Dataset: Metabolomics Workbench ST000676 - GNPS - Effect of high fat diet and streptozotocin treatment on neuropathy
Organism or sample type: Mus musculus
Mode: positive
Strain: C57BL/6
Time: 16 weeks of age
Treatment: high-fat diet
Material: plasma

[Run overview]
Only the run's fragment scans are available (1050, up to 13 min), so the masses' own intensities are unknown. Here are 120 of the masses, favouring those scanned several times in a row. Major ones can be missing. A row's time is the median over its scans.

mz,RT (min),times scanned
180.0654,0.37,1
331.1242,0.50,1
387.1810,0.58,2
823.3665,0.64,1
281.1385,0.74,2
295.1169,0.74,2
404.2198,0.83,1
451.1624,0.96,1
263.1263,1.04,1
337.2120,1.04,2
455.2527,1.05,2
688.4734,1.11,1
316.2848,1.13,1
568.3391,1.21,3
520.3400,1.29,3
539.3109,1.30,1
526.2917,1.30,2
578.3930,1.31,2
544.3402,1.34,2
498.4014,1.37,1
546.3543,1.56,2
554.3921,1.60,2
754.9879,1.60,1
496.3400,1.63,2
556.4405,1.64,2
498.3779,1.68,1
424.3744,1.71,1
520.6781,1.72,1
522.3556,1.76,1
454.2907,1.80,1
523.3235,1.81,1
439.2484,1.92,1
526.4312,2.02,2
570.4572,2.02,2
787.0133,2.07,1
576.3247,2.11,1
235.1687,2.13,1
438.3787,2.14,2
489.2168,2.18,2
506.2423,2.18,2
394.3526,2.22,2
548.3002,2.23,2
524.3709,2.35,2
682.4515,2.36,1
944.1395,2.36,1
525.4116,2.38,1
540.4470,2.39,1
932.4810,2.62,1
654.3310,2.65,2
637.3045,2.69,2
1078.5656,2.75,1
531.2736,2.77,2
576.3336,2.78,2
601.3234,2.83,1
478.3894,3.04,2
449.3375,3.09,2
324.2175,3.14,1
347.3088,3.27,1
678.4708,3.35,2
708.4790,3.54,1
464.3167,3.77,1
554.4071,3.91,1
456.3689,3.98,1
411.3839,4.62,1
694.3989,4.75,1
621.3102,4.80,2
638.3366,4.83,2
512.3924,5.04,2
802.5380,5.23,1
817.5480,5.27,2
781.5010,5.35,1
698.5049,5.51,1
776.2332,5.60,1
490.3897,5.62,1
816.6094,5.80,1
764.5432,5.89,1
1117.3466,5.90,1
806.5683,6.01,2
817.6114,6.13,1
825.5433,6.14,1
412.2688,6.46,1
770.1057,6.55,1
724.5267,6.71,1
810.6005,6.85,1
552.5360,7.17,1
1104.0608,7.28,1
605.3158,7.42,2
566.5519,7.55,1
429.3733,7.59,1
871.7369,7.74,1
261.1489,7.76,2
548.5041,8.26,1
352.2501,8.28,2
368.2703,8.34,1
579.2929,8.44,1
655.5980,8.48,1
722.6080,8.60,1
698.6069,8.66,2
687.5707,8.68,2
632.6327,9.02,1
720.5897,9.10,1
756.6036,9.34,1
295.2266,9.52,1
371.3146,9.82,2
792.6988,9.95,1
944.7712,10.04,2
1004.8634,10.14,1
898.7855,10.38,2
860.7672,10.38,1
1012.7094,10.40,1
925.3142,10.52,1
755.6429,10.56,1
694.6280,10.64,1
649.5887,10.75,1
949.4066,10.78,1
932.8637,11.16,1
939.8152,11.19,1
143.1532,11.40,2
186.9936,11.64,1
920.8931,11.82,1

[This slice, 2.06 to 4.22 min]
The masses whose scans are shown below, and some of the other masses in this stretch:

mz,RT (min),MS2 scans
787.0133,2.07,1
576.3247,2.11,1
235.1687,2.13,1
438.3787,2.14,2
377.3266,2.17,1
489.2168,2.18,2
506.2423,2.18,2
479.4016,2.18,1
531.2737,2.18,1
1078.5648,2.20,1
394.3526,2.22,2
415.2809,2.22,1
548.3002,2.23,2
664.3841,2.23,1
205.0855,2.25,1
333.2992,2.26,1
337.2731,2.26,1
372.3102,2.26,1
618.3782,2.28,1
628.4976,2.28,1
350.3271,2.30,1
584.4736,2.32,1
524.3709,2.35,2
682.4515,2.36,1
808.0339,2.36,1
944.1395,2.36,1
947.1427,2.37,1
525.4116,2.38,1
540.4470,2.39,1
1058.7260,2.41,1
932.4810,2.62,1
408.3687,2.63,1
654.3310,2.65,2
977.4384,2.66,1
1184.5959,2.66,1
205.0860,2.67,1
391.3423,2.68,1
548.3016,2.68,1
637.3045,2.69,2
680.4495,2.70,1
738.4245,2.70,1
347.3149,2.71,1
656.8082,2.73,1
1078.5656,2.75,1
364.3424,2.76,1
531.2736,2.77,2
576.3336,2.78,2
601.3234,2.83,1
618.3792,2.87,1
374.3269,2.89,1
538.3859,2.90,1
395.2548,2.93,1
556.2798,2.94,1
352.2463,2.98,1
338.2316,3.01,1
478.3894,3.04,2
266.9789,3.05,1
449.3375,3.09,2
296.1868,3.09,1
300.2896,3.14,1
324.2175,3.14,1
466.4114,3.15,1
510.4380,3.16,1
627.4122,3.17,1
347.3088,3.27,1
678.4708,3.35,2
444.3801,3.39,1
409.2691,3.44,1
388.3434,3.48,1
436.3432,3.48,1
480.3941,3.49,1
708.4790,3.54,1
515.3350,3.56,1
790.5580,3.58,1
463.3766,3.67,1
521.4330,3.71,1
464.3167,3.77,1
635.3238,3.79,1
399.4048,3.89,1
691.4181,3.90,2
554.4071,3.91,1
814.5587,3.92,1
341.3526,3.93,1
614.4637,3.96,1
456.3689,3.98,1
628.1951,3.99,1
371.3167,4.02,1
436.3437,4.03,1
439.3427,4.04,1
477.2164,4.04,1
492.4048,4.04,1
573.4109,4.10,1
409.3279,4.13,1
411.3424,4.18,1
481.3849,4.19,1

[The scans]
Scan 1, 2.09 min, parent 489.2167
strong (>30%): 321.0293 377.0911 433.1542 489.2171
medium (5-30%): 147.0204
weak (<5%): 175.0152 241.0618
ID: Losses from the precursor: C4H8 to 433.1542. Tentative composition C23H39O7P2+. Another ion of the same compound would help confirm this. Confidence 0.80.

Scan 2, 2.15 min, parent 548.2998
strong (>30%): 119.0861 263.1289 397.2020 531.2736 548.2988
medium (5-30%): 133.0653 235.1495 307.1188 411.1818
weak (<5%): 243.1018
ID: Losses from the precursor: NH3 to 531.2736. Likely formula C33H38O6 ([M+NH4]+, ion C33H42NO6+). Confidence 0.89.

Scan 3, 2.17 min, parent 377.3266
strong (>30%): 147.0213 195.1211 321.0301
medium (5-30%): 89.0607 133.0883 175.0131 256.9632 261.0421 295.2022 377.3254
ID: Tentative composition C21H45O5+.

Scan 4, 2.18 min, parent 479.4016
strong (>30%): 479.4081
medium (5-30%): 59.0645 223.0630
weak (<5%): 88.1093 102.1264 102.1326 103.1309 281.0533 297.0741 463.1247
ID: Tentative composition C25H55N2O6+. Another ion of the same compound would help confirm this.

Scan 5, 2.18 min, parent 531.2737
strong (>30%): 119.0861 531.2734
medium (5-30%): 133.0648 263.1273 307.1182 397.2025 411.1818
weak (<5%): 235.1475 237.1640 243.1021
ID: Elutes with scan 2, and the two masses fit one molecule, C33H38O6, as [M+NH4]+ there and [M+H]+ here. That would make the ion C33H39O6+.

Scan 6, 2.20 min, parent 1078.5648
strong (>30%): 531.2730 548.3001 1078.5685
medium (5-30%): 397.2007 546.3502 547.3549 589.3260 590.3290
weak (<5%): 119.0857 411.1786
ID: Appears at about the same time as scan 2, and the two masses fit one molecule, C33H38O6, as [M+NH4]+ there and [2M+NH4]+ here. The ion is then C66H80NO12+.

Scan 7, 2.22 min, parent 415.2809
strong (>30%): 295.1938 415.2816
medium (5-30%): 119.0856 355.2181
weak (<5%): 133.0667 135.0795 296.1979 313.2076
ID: Tentative composition C21H44KO5+. Another ion of the same compound would help confirm this.

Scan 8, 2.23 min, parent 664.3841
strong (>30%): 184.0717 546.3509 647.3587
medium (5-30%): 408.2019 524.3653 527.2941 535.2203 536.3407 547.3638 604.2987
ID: Losses from the precursor: NH3 to 647.3587. No confident formula. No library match.

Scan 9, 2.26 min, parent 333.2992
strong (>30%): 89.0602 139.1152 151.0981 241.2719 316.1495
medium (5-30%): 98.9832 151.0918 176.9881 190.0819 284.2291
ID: The ion is C19H41O4+. A better scan would help confirm this.

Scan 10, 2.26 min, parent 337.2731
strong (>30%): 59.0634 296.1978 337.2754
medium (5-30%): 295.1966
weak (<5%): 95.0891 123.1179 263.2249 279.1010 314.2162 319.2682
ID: Tentative composition C21H37O3+. Another ion of the same compound would help confirm this. Some main peaks are unassigned, so the spectrum may be mixed.

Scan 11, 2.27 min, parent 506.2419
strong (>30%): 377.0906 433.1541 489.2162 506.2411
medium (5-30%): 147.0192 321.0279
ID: Losses from the precursor: NH3 to 489.2162. Likely formula C23H38O7P2 ([M+NH4]+, ion C23H42NO7P2+). Confidence 0.81.
Structure candidates for C23H38O7P2 [M+NH4]+, most likely first: CC(C)(C)c1cc(C(C)(C)C)c(OP2OCC3(CO2)COP(=O)(O)OC3)c(C(C)(C)C)c1 (in silico) 18%; none of these 82%

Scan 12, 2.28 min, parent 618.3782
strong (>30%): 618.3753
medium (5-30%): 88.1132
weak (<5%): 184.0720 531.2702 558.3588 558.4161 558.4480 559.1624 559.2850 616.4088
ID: Small ions: 88.1132 C5H14N+. Ranked ion formulas (unconfirmed): C38H52NO6+ 0.15. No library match.

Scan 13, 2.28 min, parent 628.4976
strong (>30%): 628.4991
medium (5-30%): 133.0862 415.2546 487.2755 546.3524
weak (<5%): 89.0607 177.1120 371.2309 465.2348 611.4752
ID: Likely formula C32H66O10 ([M+NH4]+, ion C32H70NO10+). Confidence 0.85.
Structure candidates for C32H66O10 [M+NH4]+, most likely first: CCCCCCCCCCCCCCOCCOCCOCCOCCOCCOCCOCCOCCOCCO 44%; CCCCCCCCCCCCC(C)OCCOCCOCCOCCOCCOCCOCCOCCOCCO (in silico) 3%; none of these 53%

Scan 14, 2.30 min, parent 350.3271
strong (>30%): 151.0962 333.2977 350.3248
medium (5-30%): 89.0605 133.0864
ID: [M+NH4]+ of C19H40O4; a weak lead is 2-[2-(2-tridecoxyethoxy)ethoxy]ethanol, CCCCCCCCCCCCCOCCOCCOCCO or something close to it. Confidence 0.51. Class: Organooxygen compounds.

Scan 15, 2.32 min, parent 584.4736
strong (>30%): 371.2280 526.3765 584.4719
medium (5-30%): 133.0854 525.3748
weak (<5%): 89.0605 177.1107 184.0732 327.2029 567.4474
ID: Losses from the precursor: NH3 to 567.4474. The ion is C30H66NO9+.

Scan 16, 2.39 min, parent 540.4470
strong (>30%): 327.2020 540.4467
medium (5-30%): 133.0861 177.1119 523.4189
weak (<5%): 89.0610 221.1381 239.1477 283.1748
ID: Losses from the precursor: NH3 to 523.4189. Likely formula C28H58O8 ([M+NH4]+, ion C28H62NO8+). Confidence 0.87.
Structure candidates for C28H58O8 [M+NH4]+, most likely first: CCCCCCCCCCCCCCOCCOCCOCCOCCOCCOCCOCCO 26%; CCCCCCCCCCCCC(C)OCCOCCOCCOCCOCCOCCOCCO (in silico) 6%; none of these 68%

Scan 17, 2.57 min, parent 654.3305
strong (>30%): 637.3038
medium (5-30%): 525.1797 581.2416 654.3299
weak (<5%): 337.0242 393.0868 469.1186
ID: Losses from the precursor: NH3 to 637.3038. [M+NH4]+ of C33H50O8P2; best candidate, uncertain: CC(C)(C)c1ccc(OP2(=O)OCC3(CO2)COP(=O)(Oc2ccc(C(C)(C)C)cc2C(C)(C)C)OC3)c(C(C)(C)C)c1. Confidence 0.63.
Structure candidates for C33H50O8P2 [M+NH4]+, most likely first: CC(C)(C)c1ccc(OP2(=O)OCC3(CO2)COP(=O)(Oc2ccc(C(C)(C)C)cc2C(C)(C)C)OC3)c(C(C)(C)C)c1 63%; none of these 37%

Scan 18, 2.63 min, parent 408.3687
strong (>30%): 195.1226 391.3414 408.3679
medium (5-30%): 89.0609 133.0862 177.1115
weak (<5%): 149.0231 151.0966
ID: Losses from the precursor: NH3 to 391.3414. [M+NH4]+ of C22H46O5; a weak lead is 2-[2-[2-(2-tetradecoxyethoxy)ethoxy]ethoxy]ethanol, CCCCCCCCCCCCCCOCCOCCOCCOCCO or something close to it. Confidence 0.51. Class: Organooxygen compounds.

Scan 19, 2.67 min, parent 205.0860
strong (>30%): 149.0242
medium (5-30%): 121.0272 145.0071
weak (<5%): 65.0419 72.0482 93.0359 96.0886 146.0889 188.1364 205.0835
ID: Losses from the precursor: C4H8 to 149.0242. Likely Monobutyl phthalate, CCCCOC(=O)c1ccccc1C(=O)O (C12H14O4, [M+H-H2O]+). Confidence 0.75. Class: Benzene and substituted derivatives. A better scan would help confirm this.
Structure candidates for C12H14O4 [M+H-H2O]+, most likely first: Monobutyl phthalate, CCCCOC(=O)c1ccccc1C(=O)O 75%; none of these 25%

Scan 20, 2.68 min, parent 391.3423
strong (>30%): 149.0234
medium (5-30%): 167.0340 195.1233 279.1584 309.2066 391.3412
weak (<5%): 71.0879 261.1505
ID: Comes out with scan 18, and the two masses fit one molecule, C22H46O5, as [M+NH4]+ there and [M+H]+ here. The ion is then C22H47O5+.

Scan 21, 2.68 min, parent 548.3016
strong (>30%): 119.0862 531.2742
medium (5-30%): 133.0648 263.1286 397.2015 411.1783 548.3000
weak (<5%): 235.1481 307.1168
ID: Losses from the precursor: NH3 to 531.2742. Likely formula C33H38O6 ([M+NH4]+, ion C33H42NO6+). Confidence 0.90.

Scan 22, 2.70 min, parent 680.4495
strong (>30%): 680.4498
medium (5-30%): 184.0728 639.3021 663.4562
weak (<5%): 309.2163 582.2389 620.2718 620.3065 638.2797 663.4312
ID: Likely formula C34H66NO10P ([M+H]+, ion C34H67NO10P+).

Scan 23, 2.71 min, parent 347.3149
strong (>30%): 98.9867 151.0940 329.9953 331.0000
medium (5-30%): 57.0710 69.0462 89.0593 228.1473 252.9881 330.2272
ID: The ion is C20H43O4+. A better scan would help confirm this.

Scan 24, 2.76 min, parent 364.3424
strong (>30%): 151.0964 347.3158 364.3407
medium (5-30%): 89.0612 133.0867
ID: Losses from the precursor: NH3 to 347.3158. [M+NH4]+ of C20H42O4; probably 2-[2-(2-tetradecoxyethoxy)ethoxy]ethanol, CCCCCCCCCCCCCCOCCOCCOCCO or a near isomer. Confidence 0.72. Class: Organooxygen compounds.

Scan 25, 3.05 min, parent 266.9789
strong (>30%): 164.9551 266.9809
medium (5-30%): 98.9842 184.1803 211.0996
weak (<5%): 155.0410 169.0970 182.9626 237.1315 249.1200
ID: Likely inorganic or metal-containing ion. Confidence 0.80.

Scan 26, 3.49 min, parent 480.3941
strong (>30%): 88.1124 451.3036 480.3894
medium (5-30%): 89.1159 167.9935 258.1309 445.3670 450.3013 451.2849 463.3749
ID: Small ions: 88.1124 C5H14N+. No confident formula. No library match.

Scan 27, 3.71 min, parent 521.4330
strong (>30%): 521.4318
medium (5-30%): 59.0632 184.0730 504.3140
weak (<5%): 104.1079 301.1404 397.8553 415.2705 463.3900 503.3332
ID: Small ions: 104.1079 C5H14NO+. No confident formula. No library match.

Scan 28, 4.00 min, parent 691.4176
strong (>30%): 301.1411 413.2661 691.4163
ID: Tentative composition C40H60NaO8+. Confidence 0.55.

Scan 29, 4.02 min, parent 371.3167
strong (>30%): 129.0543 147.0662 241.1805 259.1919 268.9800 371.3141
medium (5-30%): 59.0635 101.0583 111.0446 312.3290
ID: [M+H]+ of C22H42O4; best candidate, uncertain: Di(2-ethylhexyl) adipate, CCCCC(CC)COC(=O)CCCCC(=O)OCC(CC)CCCC. A better scan would help confirm this. Confidence 0.50.
Structure candidates for C22H42O4 [M+H]+, most likely first: Di(2-ethylhexyl) adipate, CCCCC(CC)COC(=O)CCCCC(=O)OCC(CC)CCCC 50%; Dioctyl adipate, CCCCCCCCOC(=O)CCCCC(=O)OCCCCCCCC 11%; none of these 39%

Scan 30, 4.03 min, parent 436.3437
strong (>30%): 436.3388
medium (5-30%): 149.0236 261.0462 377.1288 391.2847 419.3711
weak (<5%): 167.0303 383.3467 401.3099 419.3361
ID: Losses from the precursor: C2H7N to 391.2847. Likely formula C26H42O4 ([M+NH4]+, ion C26H46NO4+). Confidence 0.88. Class: Benzene and substituted derivatives. A better scan would help confirm this.

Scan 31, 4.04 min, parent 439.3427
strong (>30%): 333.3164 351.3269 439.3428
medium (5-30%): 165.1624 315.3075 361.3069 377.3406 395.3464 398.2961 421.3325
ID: Losses from the precursor: H2O to 421.3325. [M+H]+ of C26H46O5; a weak lead is CCCCCCCCCCCCCCCCCC=C1CC(CO)(COC(C)=O)OC1=O or something close to it. A better scan would help confirm this. Confidence 0.51.

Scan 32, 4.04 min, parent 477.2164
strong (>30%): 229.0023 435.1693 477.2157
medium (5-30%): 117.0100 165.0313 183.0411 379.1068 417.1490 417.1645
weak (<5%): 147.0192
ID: Losses from the precursor: C3H6 to 435.1693. Tentative composition C22H39O7P2+. Confidence 0.74.

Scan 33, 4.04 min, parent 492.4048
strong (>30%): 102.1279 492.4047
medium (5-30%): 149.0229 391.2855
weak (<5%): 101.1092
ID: Tentative composition C30H54NO4+. Confidence 0.81.

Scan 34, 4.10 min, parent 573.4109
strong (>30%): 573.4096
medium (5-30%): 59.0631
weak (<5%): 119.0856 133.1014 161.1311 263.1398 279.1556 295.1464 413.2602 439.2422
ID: Small ions: 133.1014 C10H13+, 119.0856 C9H11+. No confident formula. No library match.

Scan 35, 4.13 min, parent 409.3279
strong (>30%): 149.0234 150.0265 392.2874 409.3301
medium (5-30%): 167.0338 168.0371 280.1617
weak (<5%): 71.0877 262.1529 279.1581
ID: Tentative composition C23H46NaO4+. Another ion of the same compound would help confirm this.

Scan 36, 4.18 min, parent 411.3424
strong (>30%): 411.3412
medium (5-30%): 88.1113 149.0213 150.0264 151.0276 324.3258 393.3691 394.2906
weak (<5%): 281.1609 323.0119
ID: Small ions: 88.1113 C5H14N+. No confident formula. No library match.

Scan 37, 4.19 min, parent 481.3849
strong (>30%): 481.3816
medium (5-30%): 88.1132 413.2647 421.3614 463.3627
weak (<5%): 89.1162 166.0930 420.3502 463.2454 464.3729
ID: Small ions: 88.1132 C5H14N+. No confident formula. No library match.

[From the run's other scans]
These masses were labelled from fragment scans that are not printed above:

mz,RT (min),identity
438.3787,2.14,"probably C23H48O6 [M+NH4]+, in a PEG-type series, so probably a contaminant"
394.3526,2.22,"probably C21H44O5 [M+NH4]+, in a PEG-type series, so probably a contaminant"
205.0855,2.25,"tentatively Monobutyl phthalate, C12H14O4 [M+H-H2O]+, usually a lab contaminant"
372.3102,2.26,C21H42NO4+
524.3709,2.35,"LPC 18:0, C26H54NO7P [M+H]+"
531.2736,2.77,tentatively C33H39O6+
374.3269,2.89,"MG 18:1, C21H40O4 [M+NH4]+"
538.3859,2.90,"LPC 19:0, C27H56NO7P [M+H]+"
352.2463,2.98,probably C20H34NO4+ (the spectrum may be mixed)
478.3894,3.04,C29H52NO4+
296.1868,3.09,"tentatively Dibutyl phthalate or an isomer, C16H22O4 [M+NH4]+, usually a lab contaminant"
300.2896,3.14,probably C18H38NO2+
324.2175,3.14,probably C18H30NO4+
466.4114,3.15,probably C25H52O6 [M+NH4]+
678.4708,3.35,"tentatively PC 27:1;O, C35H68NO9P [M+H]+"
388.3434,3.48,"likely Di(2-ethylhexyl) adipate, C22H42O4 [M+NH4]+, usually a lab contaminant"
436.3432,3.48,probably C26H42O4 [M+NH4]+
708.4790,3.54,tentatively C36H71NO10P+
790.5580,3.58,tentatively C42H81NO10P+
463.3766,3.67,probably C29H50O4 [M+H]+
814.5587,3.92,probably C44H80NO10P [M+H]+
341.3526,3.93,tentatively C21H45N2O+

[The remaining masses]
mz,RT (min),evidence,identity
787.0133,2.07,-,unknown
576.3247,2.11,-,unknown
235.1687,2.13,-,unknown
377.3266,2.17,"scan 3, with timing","probably [M+H]+ of the molecule that gives 394.3526 (C21H44O5), in a PEG-type series, so probably a contaminant"
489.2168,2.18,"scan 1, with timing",probably [M+H]+ of the molecule that gives 506.2423 (C23H38O7P2)
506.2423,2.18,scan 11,probably C23H38O7P2 [M+NH4]+
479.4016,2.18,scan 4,tentatively C25H55N2O6+
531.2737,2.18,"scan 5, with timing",probably [M+H]+ of the molecule that gives 548.3002 (C33H38O6)
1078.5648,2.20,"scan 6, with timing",probably [2M+NH4]+ of the molecule that gives 548.3002 (C33H38O6)
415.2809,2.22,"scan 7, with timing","probably [M+K]+ of the molecule that gives 394.3526 (C21H44O5), in a PEG-type series, so probably a contaminant"
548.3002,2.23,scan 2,probably C33H38O6 [M+NH4]+
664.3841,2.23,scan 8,unknown
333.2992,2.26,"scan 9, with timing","probably [M+H]+ of the molecule that gives 350.3271 (tentatively 2-[2-(2-tridecoxyethoxy)ethoxy]ethanol or an isomer), usually a lab contaminant"
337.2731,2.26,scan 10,tentatively C21H37O3+ (the spectrum may be mixed)
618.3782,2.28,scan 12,unknown
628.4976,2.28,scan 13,"probably C32H66O10 [M+NH4]+, in a PEG-type series, so probably a contaminant"
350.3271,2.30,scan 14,"tentatively 2-[2-(2-tridecoxyethoxy)ethoxy]ethanol or an isomer, C19H40O4 [M+NH4]+, usually a lab contaminant"
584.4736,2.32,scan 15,"probably C30H66NO9+, in a PEG-type series, so probably a contaminant"
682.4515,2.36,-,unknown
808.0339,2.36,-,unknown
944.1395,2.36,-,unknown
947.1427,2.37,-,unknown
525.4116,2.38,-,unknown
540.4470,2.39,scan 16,"probably C28H58O8 [M+NH4]+, in a PEG-type series, so probably a contaminant"
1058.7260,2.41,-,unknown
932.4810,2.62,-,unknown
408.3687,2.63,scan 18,"tentatively 2-[2-[2-(2-tetradecoxyethoxy)ethoxy]ethoxy]ethanol or an isomer, C22H46O5 [M+NH4]+, usually a lab contaminant"
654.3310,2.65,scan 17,"tentatively CC(C)(C)c1ccc(OP2(=O)OCC3(CO2)COP(=O)(Oc2ccc(C(C)(C)C)cc2C(C)(C)C)OC3)c(C(C)(C)C)c1, C33H50O8P2 [M+NH4]+, usually a lab contaminant"
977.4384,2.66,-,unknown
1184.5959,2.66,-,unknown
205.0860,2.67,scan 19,"likely Monobutyl phthalate, C12H14O4 [M+H-H2O]+, usually a lab contaminant"
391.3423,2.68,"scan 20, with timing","probably [M+H]+ of the molecule that gives 408.3687 (C22H46O5), usually a lab contaminant"
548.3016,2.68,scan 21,probably C33H38O6 [M+NH4]+
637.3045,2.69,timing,"probably [M+H]+ of the molecule that gives 654.3310 (C33H50O8P2), usually a lab contaminant"
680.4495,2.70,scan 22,probably C34H66NO10P [M+H]+
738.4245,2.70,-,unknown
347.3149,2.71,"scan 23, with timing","probably [M+H]+ of the molecule that gives 364.3424 (likely 2-[2-(2-tetradecoxyethoxy)ethoxy]ethanol or an isomer), usually a lab contaminant"
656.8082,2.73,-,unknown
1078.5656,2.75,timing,probably [2M+NH4]+ of the molecule that gives 548.3016 (C33H38O6)
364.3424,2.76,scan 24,"likely 2-[2-(2-tetradecoxyethoxy)ethoxy]ethanol or an isomer, C20H42O4 [M+NH4]+, usually a lab contaminant"
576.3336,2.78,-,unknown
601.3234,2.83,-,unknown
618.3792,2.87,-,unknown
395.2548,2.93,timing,probably [M+K]+ of the molecule that gives 374.3269 (MG 18:1)
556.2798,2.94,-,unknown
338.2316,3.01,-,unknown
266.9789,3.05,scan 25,probably an inorganic or metal-containing ion
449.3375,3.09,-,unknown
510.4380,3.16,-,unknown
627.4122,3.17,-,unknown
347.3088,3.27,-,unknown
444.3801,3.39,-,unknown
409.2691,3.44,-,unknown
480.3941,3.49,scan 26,unknown
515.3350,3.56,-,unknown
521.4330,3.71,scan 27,unknown
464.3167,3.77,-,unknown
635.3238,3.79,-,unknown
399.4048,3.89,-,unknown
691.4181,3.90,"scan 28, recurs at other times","tentatively C40H60NaO8+ (perhaps background, or a peak's tail)"
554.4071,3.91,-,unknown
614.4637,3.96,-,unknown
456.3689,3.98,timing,probably [M+NH4]+ of the molecule that gives 439.3427 (tentatively CCCCCCCCCCCCCCCCCC=C1CC(CO)(COC(C)=O)OC1=O or an isomer)
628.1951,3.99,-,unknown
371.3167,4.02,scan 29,"tentatively Di(2-ethylhexyl) adipate, C22H42O4 [M+H]+, usually a lab contaminant"
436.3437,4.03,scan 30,probably C26H42O4 [M+NH4]+
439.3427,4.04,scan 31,"tentatively CCCCCCCCCCCCCCCCCC=C1CC(CO)(COC(C)=O)OC1=O or an isomer, C26H46O5 [M+H]+"
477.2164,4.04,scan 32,tentatively C22H39O7P2+
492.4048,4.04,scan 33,tentatively C30H54NO4+
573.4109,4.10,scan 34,unknown
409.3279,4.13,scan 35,tentatively C23H46NaO4+
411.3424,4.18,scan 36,unknown
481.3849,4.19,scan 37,unknown

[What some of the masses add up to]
- At 2.18 min, 2 masses probably come from one molecule, C23H38O7P2: 506.2423 [M+NH4]+ and 489.2168 [M+H]+.
- At 2.22 min, 3 masses probably come from one molecule, C21H44O5, in a PEG-type series, so probably a contaminant: 394.3526 [M+NH4]+, 377.3266 [M+H]+ and 415.2809 [M+K]+.
- At 2.23 min, 3 masses probably come from one molecule, C33H38O6: 548.3002 [M+NH4]+, 531.2737 [M+H]+ and 1078.5648 [2M+NH4]+.
- At 2.30 min, 2 masses probably come from one molecule, tentatively 2-[2-(2-tridecoxyethoxy)ethoxy]ethanol or an isomer (C19H40O4), usually a lab contaminant: 350.3271 [M+NH4]+ and 333.2992 [M+H]+.
- At 2.63 min, 2 masses probably come from one molecule, tentatively 2-[2-[2-(2-tetradecoxyethoxy)ethoxy]ethoxy]ethanol or an isomer (C22H46O5), usually a lab contaminant: 408.3687 [M+NH4]+ and 391.3423 [M+H]+.
- At 2.65 min, 2 masses probably come from one molecule, tentatively CC(C)(C)c1ccc(OP2(=O)OCC3(CO2)COP(=O)(Oc2ccc(C(C)(C)C)cc2C(C)(C)C)OC3)c(C(C)(C)C)c1 (C33H50O8P2), usually a lab contaminant: 654.3310 [M+NH4]+ and 637.3045 [M+H]+.
- At 2.68 min, 2 masses probably come from one molecule, C33H38O6: 548.3016 [M+NH4]+ and 1078.5656 [2M+NH4]+.
- At 2.76 min, 2 masses probably come from one molecule, likely 2-[2-(2-tetradecoxyethoxy)ethoxy]ethanol or an isomer (C20H42O4), usually a lab contaminant: 364.3424 [M+NH4]+ and 347.3149 [M+H]+.
- At 2.89 min, 2 masses probably come from one molecule, MG 18:1 (C21H40O4): 374.3269 [M+NH4]+ and 395.2548 [M+K]+.
- At 4.04 min, 2 masses probably come from one molecule, tentatively CCCCCCCCCCCCCCCCCC=C1CC(CO)(COC(C)=O)OC1=O or an isomer (C26H46O5): 439.3427 [M+H]+ and 456.3689 [M+NH4]+.